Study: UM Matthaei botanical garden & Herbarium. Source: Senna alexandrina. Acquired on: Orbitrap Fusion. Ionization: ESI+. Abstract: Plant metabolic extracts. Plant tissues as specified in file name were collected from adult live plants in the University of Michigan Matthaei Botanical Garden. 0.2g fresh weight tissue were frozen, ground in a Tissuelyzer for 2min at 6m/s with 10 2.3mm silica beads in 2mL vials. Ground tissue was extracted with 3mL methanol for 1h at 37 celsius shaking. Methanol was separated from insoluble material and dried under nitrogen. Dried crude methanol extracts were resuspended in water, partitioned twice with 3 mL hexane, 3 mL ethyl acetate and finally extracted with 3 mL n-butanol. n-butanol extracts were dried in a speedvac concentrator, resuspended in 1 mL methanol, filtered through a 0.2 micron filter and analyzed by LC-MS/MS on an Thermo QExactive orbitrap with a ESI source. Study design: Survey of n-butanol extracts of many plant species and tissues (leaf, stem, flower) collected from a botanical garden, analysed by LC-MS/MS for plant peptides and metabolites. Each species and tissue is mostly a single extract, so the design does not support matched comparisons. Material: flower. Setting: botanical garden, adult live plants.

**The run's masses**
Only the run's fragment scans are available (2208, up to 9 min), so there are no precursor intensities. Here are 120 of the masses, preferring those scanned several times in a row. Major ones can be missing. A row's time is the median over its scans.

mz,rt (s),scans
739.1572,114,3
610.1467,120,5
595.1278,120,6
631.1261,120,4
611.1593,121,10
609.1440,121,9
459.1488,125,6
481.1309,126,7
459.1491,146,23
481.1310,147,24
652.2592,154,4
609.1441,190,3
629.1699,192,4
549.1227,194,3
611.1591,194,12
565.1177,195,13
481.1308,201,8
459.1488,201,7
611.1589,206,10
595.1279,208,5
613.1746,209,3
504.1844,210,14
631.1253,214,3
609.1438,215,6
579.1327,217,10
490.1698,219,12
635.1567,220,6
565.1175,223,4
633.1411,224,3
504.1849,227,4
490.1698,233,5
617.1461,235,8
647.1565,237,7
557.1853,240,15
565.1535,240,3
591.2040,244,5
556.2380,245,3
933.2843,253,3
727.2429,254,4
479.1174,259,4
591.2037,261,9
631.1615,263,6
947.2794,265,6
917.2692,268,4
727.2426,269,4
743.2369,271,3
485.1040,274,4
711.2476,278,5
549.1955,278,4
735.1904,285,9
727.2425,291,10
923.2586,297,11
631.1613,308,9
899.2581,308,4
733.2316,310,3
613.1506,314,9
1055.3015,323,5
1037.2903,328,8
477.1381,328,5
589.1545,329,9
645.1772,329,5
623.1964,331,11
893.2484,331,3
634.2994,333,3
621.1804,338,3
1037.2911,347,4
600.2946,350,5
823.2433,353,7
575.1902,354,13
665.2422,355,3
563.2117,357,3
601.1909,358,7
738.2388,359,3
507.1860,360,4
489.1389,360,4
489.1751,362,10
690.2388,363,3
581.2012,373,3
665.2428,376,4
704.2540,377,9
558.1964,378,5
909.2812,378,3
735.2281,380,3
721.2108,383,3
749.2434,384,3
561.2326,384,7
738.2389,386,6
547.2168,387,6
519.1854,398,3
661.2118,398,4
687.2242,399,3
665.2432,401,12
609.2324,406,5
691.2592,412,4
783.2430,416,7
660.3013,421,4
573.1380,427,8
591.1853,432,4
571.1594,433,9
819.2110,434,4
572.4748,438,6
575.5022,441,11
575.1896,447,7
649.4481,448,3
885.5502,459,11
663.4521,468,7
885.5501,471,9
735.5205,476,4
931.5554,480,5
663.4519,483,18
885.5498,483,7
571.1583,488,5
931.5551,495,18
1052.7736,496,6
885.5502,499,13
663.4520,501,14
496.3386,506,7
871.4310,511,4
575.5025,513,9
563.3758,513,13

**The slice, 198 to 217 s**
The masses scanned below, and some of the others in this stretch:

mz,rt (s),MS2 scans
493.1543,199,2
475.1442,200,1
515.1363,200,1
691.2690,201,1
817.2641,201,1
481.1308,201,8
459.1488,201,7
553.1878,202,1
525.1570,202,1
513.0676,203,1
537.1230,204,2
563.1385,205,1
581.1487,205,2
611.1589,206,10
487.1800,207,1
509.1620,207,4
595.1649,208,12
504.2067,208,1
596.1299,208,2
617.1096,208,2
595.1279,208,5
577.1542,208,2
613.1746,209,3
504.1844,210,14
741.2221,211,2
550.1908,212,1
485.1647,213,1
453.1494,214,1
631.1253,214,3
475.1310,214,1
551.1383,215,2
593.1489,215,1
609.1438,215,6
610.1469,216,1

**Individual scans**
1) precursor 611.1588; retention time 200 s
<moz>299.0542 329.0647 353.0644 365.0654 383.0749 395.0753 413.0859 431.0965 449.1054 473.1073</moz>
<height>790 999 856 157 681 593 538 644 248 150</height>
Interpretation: Composition C27H31O16+; not identified further. Likely class: Flavonoids.
Peaks:
- m/z 473.1073 C23H21O11+
- m/z 431.0965 C21H19O10+
- m/z 413.0859 C21H17O9+
- m/z 383.0749 C20H15O8+
- m/z 353.0644 C19H13O7+
- m/z 329.0647 C17H13O7+
- m/z 299.0542 C16H11O6+

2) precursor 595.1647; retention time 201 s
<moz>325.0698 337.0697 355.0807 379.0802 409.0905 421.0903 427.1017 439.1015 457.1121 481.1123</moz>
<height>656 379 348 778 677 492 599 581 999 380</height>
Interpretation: Neutral formula C27H30O15 ([M+H]+); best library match Vicenin 2, SMILES OC1C(c2c(O)c(C3OC(CO)C(O)C(O)C3O)c(O)c3c(=O)cc(-c4ccc(O)cc4)oc23)OC(CO)C(O)C1O. Belongs to Phenylpropanoids and polyketides / Flavonoids.
Peaks:
- m/z 481.1123 C25H21O10+
- m/z 457.1121 C23H21O10+
- m/z 427.1017 C22H19O9+
- m/z 355.0807 C19H15O7+
- m/z 337.0697 C19H13O6+
- m/z 325.0698 C18H13O6+

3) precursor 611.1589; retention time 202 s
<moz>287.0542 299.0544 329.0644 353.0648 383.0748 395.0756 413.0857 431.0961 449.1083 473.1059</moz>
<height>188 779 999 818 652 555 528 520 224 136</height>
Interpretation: Composition C27H31O16+; not identified further. Likely class: Flavonoids.
Peaks:
- m/z 473.1059 C23H21O11+
- m/z 449.1083 C21H21O11+
- m/z 431.0961 C21H19O10+
- m/z 413.0857 C21H17O9+
- m/z 383.0748 C20H15O8+
- m/z 353.0648 C19H13O7+
- m/z 329.0644 C17H13O7+
- m/z 299.0544 C16H11O6+
- m/z 287.0542 C15H11O6+

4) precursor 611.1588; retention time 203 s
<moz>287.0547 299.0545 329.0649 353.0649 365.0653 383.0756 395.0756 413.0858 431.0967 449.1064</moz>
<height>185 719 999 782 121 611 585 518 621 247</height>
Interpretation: Composition C27H31O16+; not identified further. Likely class: Flavonoids.
Peaks:
- m/z 449.1064 C21H21O11+
- m/z 431.0967 C21H19O10+
- m/z 413.0858 C21H17O9+
- m/z 383.0756 C20H15O8+
- m/z 353.0649 C19H13O7+
- m/z 329.0649 C17H13O7+
- m/z 299.0545 C16H11O6+
- m/z 287.0547 C15H11O6+

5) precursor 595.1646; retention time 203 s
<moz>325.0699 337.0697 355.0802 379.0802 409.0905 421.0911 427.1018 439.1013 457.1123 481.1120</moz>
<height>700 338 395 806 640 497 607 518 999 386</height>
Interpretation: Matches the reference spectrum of Vicenin 2. Formula C27H30O15, ion [M+H]+, structure O=c1cc(-c2ccc(O)cc2)oc2c(C3OC(CO)C(O)C(O)C3O)c(O)c(C3OC(CO)C(O)C(O)C3O)c(O)c12. Class: Flavonoids.
Peaks:
- m/z 481.1120 C25H21O10+
- m/z 457.1123 C23H21O10+
- m/z 427.1018 C22H19O9+
- m/z 355.0802 C19H15O7+
- m/z 337.0697 C19H13O6+
- m/z 325.0699 C18H13O6+

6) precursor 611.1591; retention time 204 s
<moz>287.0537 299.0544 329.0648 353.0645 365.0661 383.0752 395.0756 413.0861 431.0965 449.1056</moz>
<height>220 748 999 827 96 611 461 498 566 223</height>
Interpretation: Composition C27H31O16+; not identified further. Likely class: Flavonoids.
Peaks:
- m/z 431.0965 C21H19O10+
- m/z 413.0861 C21H17O9+
- m/z 383.0752 C20H15O8+
- m/z 353.0645 C19H13O7+
- m/z 329.0648 C17H13O7+
- m/z 299.0544 C16H11O6+

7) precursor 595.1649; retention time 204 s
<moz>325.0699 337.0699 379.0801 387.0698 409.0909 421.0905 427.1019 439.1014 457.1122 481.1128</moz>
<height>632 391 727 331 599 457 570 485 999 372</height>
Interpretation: [M+H]+, C27H30O15, O=c1cc(-c2ccc(O)cc2)oc2c(C3OC(CO)C(O)C(O)C3O)c(O)c(C3OC(CO)C(O)C(O)C3O)c(O)c12, Vicenin 2 [level 2]. Class: Flavonoids.
Peaks:
- m/z 481.1128 C25H21O10+
- m/z 457.1122 C23H21O10+
- m/z 427.1019 C22H19O9+
- m/z 337.0699 C19H13O6+
- m/z 325.0699 C18H13O6+

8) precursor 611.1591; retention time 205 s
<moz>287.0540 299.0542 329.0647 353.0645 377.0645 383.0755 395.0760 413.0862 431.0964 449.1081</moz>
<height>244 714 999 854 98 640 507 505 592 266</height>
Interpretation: Composition C27H31O16+; not identified further. Likely class: Flavonoids.
Peaks:
- m/z 449.1081 C21H21O11+
- m/z 431.0964 C21H19O10+
- m/z 413.0862 C21H17O9+
- m/z 383.0755 C20H15O8+
- m/z 353.0645 C19H13O7+
- m/z 329.0647 C17H13O7+
- m/z 299.0542 C16H11O6+
- m/z 287.0540 C15H11O6+

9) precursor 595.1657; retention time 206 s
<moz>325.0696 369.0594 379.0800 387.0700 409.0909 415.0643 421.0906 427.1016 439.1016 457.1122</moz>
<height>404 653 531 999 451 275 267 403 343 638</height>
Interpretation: Composition C27H31O15+; not identified further.
Peaks:
- m/z 457.1122 C23H21O10+
- m/z 427.1016 C22H19O9+
- m/z 415.0643 C20H15O10+
- m/z 387.0700 C19H15O9+
- m/z 369.0594 C19H13O8+
- m/z 325.0696 C18H13O6+

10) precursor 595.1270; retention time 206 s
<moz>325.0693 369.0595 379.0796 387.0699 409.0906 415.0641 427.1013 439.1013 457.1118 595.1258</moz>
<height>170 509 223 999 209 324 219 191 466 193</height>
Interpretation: Best ion formula, uncertain: C26H27O16+.
Peaks:
- m/z 595.1258 C26H27O16+ precursor
- m/z 457.1118 C23H21O10+
- m/z 439.1013 C23H19O9+
- m/z 427.1013 C22H19O9+
- m/z 409.0906 C22H17O8+
- m/z 387.0699 C19H15O9+
- m/z 369.0595 C19H13O8+
- m/z 325.0693 C18H13O6+

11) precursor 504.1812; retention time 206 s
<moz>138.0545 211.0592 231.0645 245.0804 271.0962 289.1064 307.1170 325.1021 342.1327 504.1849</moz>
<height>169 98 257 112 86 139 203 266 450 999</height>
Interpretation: Formula candidates: C20H30N3O12+, score 0.31; C24H30N3O7S+, score 0.22. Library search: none.

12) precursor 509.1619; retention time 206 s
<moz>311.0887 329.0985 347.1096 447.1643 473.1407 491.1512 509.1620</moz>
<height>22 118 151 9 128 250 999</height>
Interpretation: Best ion formula, uncertain: C22H30NaO12+.
Peaks:
- m/z 509.1620 C22H30NaO12+ precursor
- m/z 491.1512 C22H28NaO11+ (loss of H2O)
- m/z 347.1096 C16H20NaO7+
- m/z 329.0985 C16H18NaO6+
- m/z 311.0887 C16H16NaO5+

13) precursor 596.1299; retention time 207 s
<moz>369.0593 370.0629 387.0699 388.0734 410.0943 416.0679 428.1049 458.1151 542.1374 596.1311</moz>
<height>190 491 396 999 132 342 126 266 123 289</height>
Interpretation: Precursor loses C6H12O6 to 416.0679. Formula candidates: C22H30NO16S+, score 0.25. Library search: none.

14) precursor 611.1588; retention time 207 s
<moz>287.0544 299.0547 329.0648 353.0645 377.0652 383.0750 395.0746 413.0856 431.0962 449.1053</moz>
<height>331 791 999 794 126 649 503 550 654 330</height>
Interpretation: Composition C27H31O16+; not identified further. Likely class: Flavonoids.
Peaks:
- m/z 431.0962 C21H19O10+
- m/z 413.0856 C21H17O9+
- m/z 383.0750 C20H15O8+
- m/z 353.0645 C19H13O7+
- m/z 329.0648 C17H13O7+
- m/z 299.0547 C16H11O6+
- m/z 287.0544 C15H11O6+

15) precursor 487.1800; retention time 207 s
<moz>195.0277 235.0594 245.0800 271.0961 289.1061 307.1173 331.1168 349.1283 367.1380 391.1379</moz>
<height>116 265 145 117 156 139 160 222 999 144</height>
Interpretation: Ion C22H31O12+, likely [M+H]+ of C22H30O12; structure open.
Peaks:
- m/z 391.1379 C20H23O8+
- m/z 367.1380 C18H23O8+
- m/z 349.1283 C18H21O7+
- m/z 307.1173 C16H19O6+
- m/z 289.1061 C16H17O5+
- m/z 245.0800 C14H13O4+
- m/z 235.0594 C12H11O5+

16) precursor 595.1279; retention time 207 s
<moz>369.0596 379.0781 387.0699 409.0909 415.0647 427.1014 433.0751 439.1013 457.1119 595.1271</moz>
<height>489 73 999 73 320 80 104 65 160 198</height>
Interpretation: Best ion formula, uncertain: C26H27O16+.
Peaks:
- m/z 595.1271 C26H27O16+ precursor
- m/z 457.1119 C23H21O10+
- m/z 439.1013 C23H19O9+
- m/z 433.0751 C20H17O11+
- m/z 427.1014 C22H19O9+
- m/z 415.0647 C20H15O10+
- m/z 409.0909 C22H17O8+
- m/z 387.0699 C19H15O9+
- m/z 369.0596 C19H13O8+

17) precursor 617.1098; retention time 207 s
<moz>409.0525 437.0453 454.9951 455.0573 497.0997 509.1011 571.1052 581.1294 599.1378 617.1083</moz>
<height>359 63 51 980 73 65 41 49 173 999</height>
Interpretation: Precursor loses C6H10O5 to 455.0573. Formula candidates: C23H25N2O18+, score 0.67. Top candidate: [M+H]+ of C23H24N2O18. Under C23H25N2O18+: fragment formulas: 571.1052 C22H23N2O16+, 455.0573 C17H15N2O13+, 454.9951 C13H11O18+, 437.0453 C17H13N2O12+, 409.0525 C16H13N2O11+. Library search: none.

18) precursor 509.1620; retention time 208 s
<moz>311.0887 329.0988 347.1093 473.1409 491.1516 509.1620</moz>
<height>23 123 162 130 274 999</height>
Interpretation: Best ion formula, uncertain: C22H30NaO12+.
Peaks:
- m/z 509.1620 C22H30NaO12+ precursor
- m/z 491.1516 C22H28NaO11+ (loss of H2O)
- m/z 347.1093 C16H20NaO7+
- m/z 329.0988 C16H18NaO6+
- m/z 311.0887 C16H16NaO5+

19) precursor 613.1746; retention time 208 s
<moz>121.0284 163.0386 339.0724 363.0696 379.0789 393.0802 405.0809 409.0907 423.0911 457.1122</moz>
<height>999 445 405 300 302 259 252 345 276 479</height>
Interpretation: [M+H]+ of C27H32O16; a weak lead is O=C(CC(=O)c1c(O)c(C2OC(CO)C(O)C(O)C2O)c(O)c(C2OC(CO)C(O)C(O)C2O)c1O)c1ccc(O)cc1 or something close to it.
Chance of each structure for C27H32O16 [M+H]+:
- O=C(CC(=O)c1c(O)c(C2OC(CO)C(O)C(O)C2O)c(O)c(C2OC(CO)C(O)C(O)C2O)c1O)c1ccc(O)cc1, p=0.41
- O=C1CC(O)(c2ccc(O)cc2)Oc2c1c(O)c(C1OC(CO)C(O)C(O)C1O)c(O)c2C1OC(CO)C(O)C(O)C1O, p=0.14
- none of these, p=0.45
Peaks:
- m/z 423.0911 C19H19O11+
- m/z 405.0809 C19H17O10+
- m/z 393.0802 C18H17O10+
- m/z 363.0696 C17H15O9+
- m/z 339.0724 C15H15O9+
- m/z 163.0386 C9H7O3+
- m/z 121.0284 C7H5O2+

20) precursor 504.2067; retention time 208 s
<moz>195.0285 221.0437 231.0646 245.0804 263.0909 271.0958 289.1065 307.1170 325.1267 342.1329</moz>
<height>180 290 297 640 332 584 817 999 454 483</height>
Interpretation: Composition C22H34NO12+; not identified further.
Peaks:
- m/z 342.1329 C19H20NO5+
- m/z 307.1170 C16H19O6+
- m/z 271.0958 C16H15O4+
- m/z 263.0909 C14H15O5+
- m/z 245.0804 C14H13O4+
- m/z 231.0646 C13H11O4+
- m/z 221.0437 C11H9O5+
- m/z 195.0285 C9H7O5+

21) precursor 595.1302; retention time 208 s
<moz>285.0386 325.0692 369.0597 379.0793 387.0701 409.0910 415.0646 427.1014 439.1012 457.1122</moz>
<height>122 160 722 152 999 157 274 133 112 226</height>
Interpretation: Best ion formula, uncertain: C26H27O16+.
Peaks:
- m/z 457.1122 C23H21O10+
- m/z 439.1012 C23H19O9+
- m/z 427.1014 C22H19O9+
- m/z 415.0646 C20H15O10+
- m/z 409.0910 C22H17O8+
- m/z 387.0701 C19H15O9+
- m/z 369.0597 C19H13O8+
- m/z 285.0386 C15H9O6+

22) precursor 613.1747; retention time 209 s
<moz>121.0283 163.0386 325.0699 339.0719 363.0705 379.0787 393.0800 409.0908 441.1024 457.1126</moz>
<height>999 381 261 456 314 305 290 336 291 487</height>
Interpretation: [M+H]+ of C27H32O16; a weak lead is O=C(CC(=O)c1c(O)c(C2OC(CO)C(O)C(O)C2O)c(O)c(C2OC(CO)C(O)C(O)C2O)c1O)c1ccc(O)cc1 or something close to it.
Chance of each structure for C27H32O16 [M+H]+:
- O=C(CC(=O)c1c(O)c(C2OC(CO)C(O)C(O)C2O)c(O)c(C2OC(CO)C(O)C(O)C2O)c1O)c1ccc(O)cc1, p=0.41
- O=C1CC(O)(c2ccc(O)cc2)Oc2c1c(O)c(C1OC(CO)C(O)C(O)C1O)c(O)c2C1OC(CO)C(O)C(O)C1O, p=0.14
- none of these, p=0.45
Peaks:
- m/z 441.1024 C19H21O12+
- m/z 393.0800 C18H17O10+
- m/z 363.0705 C17H15O9+
- m/z 339.0719 C15H15O9+
- m/z 325.0699 C18H13O6+
- m/z 163.0386 C9H7O3+
- m/z 121.0283 C7H5O2+

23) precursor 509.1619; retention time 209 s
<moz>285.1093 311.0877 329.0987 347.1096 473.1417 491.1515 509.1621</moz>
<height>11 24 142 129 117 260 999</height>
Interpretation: Best ion formula, uncertain: C22H30NaO12+.
Peaks:
- m/z 509.1621 C22H30NaO12+ precursor
- m/z 491.1515 C22H28NaO11+ (loss of H2O)
- m/z 347.1096 C16H20NaO7+
- m/z 329.0987 C16H18NaO6+
- m/z 311.0877 C16H16NaO5+
- m/z 285.1093 C15H18NaO4+

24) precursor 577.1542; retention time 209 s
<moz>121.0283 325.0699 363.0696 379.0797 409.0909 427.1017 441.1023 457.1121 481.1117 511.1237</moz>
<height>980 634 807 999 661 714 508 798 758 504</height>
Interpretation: Appears at about the same time as scan 19, and together they fit one molecule, C27H32O16, as [M+H]+ there and [M+H-2H2O]+ here. The ion is then C27H29O14+.
Chance of each structure for C27H30O15 [M+H-H2O]+:
- Vicenin 2, O=c1cc(-c2ccc(O)cc2)oc2c(C3OC(CO)C(O)C(O)C3O)c(O)c(C3OC(CO)C(O)C(O)C3O)c(O)c12, p=0.20
- O=c1c(-c2ccc(O)cc2)coc2c(C3OC(CO)C(O)C(O)C3O)c(O)c(C3OC(CO)C(O)C(O)C3O)c(O)c12, p=0.06
- none of these, p=0.74
Peaks:
- m/z 511.1237 C26H23O11+
- m/z 481.1117 C25H21O10+
- m/z 457.1121 C23H21O10+
- m/z 441.1023 C19H21O12+
- m/z 427.1017 C22H19O9+
- m/z 409.0909 C22H17O8+
- m/z 379.0797 C21H15O7+
- m/z 363.0696 C17H15O9+
- m/z 325.0699 C18H13O6+
- m/z 121.0283 C7H5O2+

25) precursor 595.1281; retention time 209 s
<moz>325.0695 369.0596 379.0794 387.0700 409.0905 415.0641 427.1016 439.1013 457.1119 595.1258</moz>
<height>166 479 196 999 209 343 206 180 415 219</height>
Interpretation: Best ion formula, uncertain: C26H27O16+.
Peaks:
- m/z 595.1258 C26H27O16+ precursor
- m/z 457.1119 C23H21O10+
- m/z 439.1013 C23H19O9+
- m/z 427.1016 C22H19O9+
- m/z 409.0905 C22H17O8+
- m/z 387.0700 C19H15O9+
- m/z 369.0596 C19H13O8+
- m/z 325.0695 C18H13O6+

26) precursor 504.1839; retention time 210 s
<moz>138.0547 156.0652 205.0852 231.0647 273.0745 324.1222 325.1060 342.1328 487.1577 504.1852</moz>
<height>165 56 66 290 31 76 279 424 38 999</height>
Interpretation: Best ion formula, uncertain: C23H31NNaO10+. Another ion of the same compound would help confirm this.
Peaks:
- m/z 504.1852 C23H31NNaO10+ precursor
- m/z 487.1577 C23H28NaO10+ (loss of NH3)
- m/z 325.1060 C17H18NaO5+
- m/z 324.1222 C17H19NNaO4+
- m/z 273.0745 C13H14NaO5+
- m/z 231.0647 C13H11O4+
- m/z 205.0852 C12H13O3+
- m/z 156.0652 C7H10NO3+
- m/z 138.0547 C7H8NO2+

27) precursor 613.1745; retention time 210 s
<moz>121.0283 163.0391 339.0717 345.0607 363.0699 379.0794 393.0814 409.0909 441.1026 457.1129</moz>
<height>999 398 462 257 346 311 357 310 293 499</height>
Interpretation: [M+H]+ of C27H32O16; a weak lead is O=C(CC(=O)c1c(O)c(C2OC(CO)C(O)C(O)C2O)c(O)c(C2OC(CO)C(O)C(O)C2O)c1O)c1ccc(O)cc1 or something close to it.
Chance of each structure for C27H32O16 [M+H]+:
- O=C(CC(=O)c1c(O)c(C2OC(CO)C(O)C(O)C2O)c(O)c(C2OC(CO)C(O)C(O)C2O)c1O)c1ccc(O)cc1, p=0.41
- O=C1CC(O)(c2ccc(O)cc2)Oc2c1c(O)c(C1OC(CO)C(O)C(O)C1O)c(O)c2C1OC(CO)C(O)C(O)C1O, p=0.14
- none of these, p=0.45
Peaks:
- m/z 441.1026 C19H21O12+
- m/z 393.0814 C18H17O10+
- m/z 363.0699 C17H15O9+
- m/z 345.0607 C17H13O8+
- m/z 339.0717 C15H15O9+
- m/z 163.0391 C9H7O3+
- m/z 121.0283 C7H5O2+

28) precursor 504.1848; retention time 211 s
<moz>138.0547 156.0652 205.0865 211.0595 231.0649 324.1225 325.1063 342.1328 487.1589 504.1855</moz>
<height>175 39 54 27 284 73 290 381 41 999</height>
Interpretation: Precursor loses NH3 to 487.1589, C6H10O5 to 342.1328, C6H12O6 to 324.1225. Formula candidates: C17H34N3O12S+, score 0.32; C23H31NNaO10+, score 0.09. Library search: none.

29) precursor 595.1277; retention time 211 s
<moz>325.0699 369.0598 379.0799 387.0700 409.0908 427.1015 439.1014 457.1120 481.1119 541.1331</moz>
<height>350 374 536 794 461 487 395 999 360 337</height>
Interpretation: Best ion formula, uncertain: C26H27O16+.
Peaks:
- m/z 481.1119 C25H21O10+
- m/z 457.1120 C23H21O10+
- m/z 439.1014 C23H19O9+
- m/z 427.1015 C22H19O9+
- m/z 409.0908 C22H17O8+
- m/z 387.0700 C19H15O9+
- m/z 379.0799 C21H15O7+
- m/z 369.0598 C19H13O8+
- m/z 325.0699 C18H13O6+

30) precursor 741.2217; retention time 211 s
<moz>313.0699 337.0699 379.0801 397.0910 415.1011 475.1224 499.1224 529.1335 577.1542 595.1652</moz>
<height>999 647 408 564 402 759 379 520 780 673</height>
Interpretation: Ion C33H41O19+, likely [M+H]+ of C33H40O19; structure open. Likely class: Flavonoids.
Peaks:
- m/z 595.1652 C27H31O15+
- m/z 577.1542 C27H29O14+
- m/z 529.1335 C26H25O12+
- m/z 499.1224 C25H23O11+
- m/z 475.1224 C23H23O11+
- m/z 415.1011 C21H19O9+
- m/z 397.0910 C21H17O8+
- m/z 379.0801 C21H15O7+
- m/z 337.0699 C19H13O6+
- m/z 313.0699 C17H13O6+

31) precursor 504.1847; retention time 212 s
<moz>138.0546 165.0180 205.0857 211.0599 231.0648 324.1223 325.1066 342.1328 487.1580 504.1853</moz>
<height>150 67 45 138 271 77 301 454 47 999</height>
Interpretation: Precursor loses NH3 to 487.1580, C6H10O5 to 342.1328, C6H12O6 to 324.1223. Formula candidates: C25H30NO10+, score 0.45; C17H34N3O12S+, score 0.19; C20H30N3O12+, score 0.11. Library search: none.

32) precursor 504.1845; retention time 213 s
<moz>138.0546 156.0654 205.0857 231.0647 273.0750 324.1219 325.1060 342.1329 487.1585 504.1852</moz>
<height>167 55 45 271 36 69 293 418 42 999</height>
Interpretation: Precursor loses NH3 to 487.1585, C6H10O5 to 342.1329, C6H12O6 to 324.1219. Formula candidates: C25H30NO10+, score 0.32; C17H34N3O12S+, score 0.30; C29H30NO5S+, score 0.12. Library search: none.

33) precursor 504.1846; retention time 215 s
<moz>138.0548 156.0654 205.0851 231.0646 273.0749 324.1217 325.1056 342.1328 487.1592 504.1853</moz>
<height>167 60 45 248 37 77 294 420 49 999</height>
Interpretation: Precursor loses NH3 to 487.1592, C6H10O5 to 342.1328, C6H12O6 to 324.1217. Formula candidates: C17H34N3O12S+, score 0.57; C29H30NO5S+, score 0.21; C23H31NNaO10+, score 0.11. Under C17H34N3O12S+: peaks explained: 487.1592 C17H31N2O12S+, 342.1328 C11H24N3O7S+, 325.1056 C11H21N2O7S+, 324.1217 C11H22N3O6S+, 156.0654 C7H10NO3+, 138.0548 C7H8NO2+. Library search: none.

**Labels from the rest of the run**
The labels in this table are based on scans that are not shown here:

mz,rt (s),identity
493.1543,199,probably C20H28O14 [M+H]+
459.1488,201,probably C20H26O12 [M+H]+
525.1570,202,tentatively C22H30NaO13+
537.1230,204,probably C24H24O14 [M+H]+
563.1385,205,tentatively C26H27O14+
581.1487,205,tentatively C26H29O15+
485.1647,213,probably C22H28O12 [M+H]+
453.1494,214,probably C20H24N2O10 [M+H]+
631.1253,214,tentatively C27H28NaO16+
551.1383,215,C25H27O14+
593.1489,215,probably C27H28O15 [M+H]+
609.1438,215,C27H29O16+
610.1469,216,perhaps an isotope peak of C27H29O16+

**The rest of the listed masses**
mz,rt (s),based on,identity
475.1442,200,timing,probably [M+H-H2O]+ of the molecule that gives 493.1543 (C20H28O14)
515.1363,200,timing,probably [M+Na]+ of the molecule that gives 493.1543 (C20H28O14)
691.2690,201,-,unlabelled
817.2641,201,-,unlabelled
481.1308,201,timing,probably [M+Na]+ of the molecule that gives 459.1488 (C20H26O12)
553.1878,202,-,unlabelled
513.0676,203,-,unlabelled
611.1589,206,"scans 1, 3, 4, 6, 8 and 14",C27H31O16+
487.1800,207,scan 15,probably C22H30O12 [M+H]+
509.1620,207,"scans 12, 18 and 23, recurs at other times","tentatively C22H30NaO12+ (perhaps background, or a peak's tail)"
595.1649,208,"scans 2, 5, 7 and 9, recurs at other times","putatively Vicenin 2, C27H30O15 [M+H]+ (perhaps background, or a peak's tail)"
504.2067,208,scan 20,C22H34NO12+
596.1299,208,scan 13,unlabelled
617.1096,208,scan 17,unlabelled
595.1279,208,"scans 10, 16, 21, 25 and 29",tentatively C26H27O16+
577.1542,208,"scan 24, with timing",probably [M+H-2H2O]+ of the molecule that gives 613.1746 (C27H32O16)
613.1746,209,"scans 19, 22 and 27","tentatively O=C(CC(=O)c1c(O)c(C2OC(CO)C(O)C(O)C2O)c(O)c(C2OC(CO)C(O)C(O)C2O)c1O)c1ccc(O)cc1 or an isomer, C27H32O16 [M+H]+"
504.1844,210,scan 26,tentatively C23H31NNaO10+
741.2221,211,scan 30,probably C33H40O19 [M+H]+
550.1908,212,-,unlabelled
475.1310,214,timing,probably [M+Na]+ of the molecule that gives 453.1494 (C20H24N2O10)

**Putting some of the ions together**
- At 199 s, 3 masses probably come from one molecule, C20H28O14: 493.1543 [M+H]+, 515.1363 [M+Na]+ and 475.1442 [M+H-H2O]+.
- At 201 s, 2 masses probably come from one molecule, C20H26O12: 459.1488 [M+H]+ and 481.1308 [M+Na]+.
- At 209 s, 2 masses probably come from one molecule, tentatively O=C(CC(=O)c1c(O)c(C2OC(CO)C(O)C(O)C2O)c(O)c(C2OC(CO)C(O)C(O)C2O)c1O)c1ccc(O)cc1 or an isomer (C27H32O16): 613.1746 [M+H]+ and 577.1542 [M+H-2H2O]+.
- At 214 s, 2 masses probably come from one molecule, C20H24N2O10: 453.1494 [M+H]+ and 475.1310 [M+Na]+.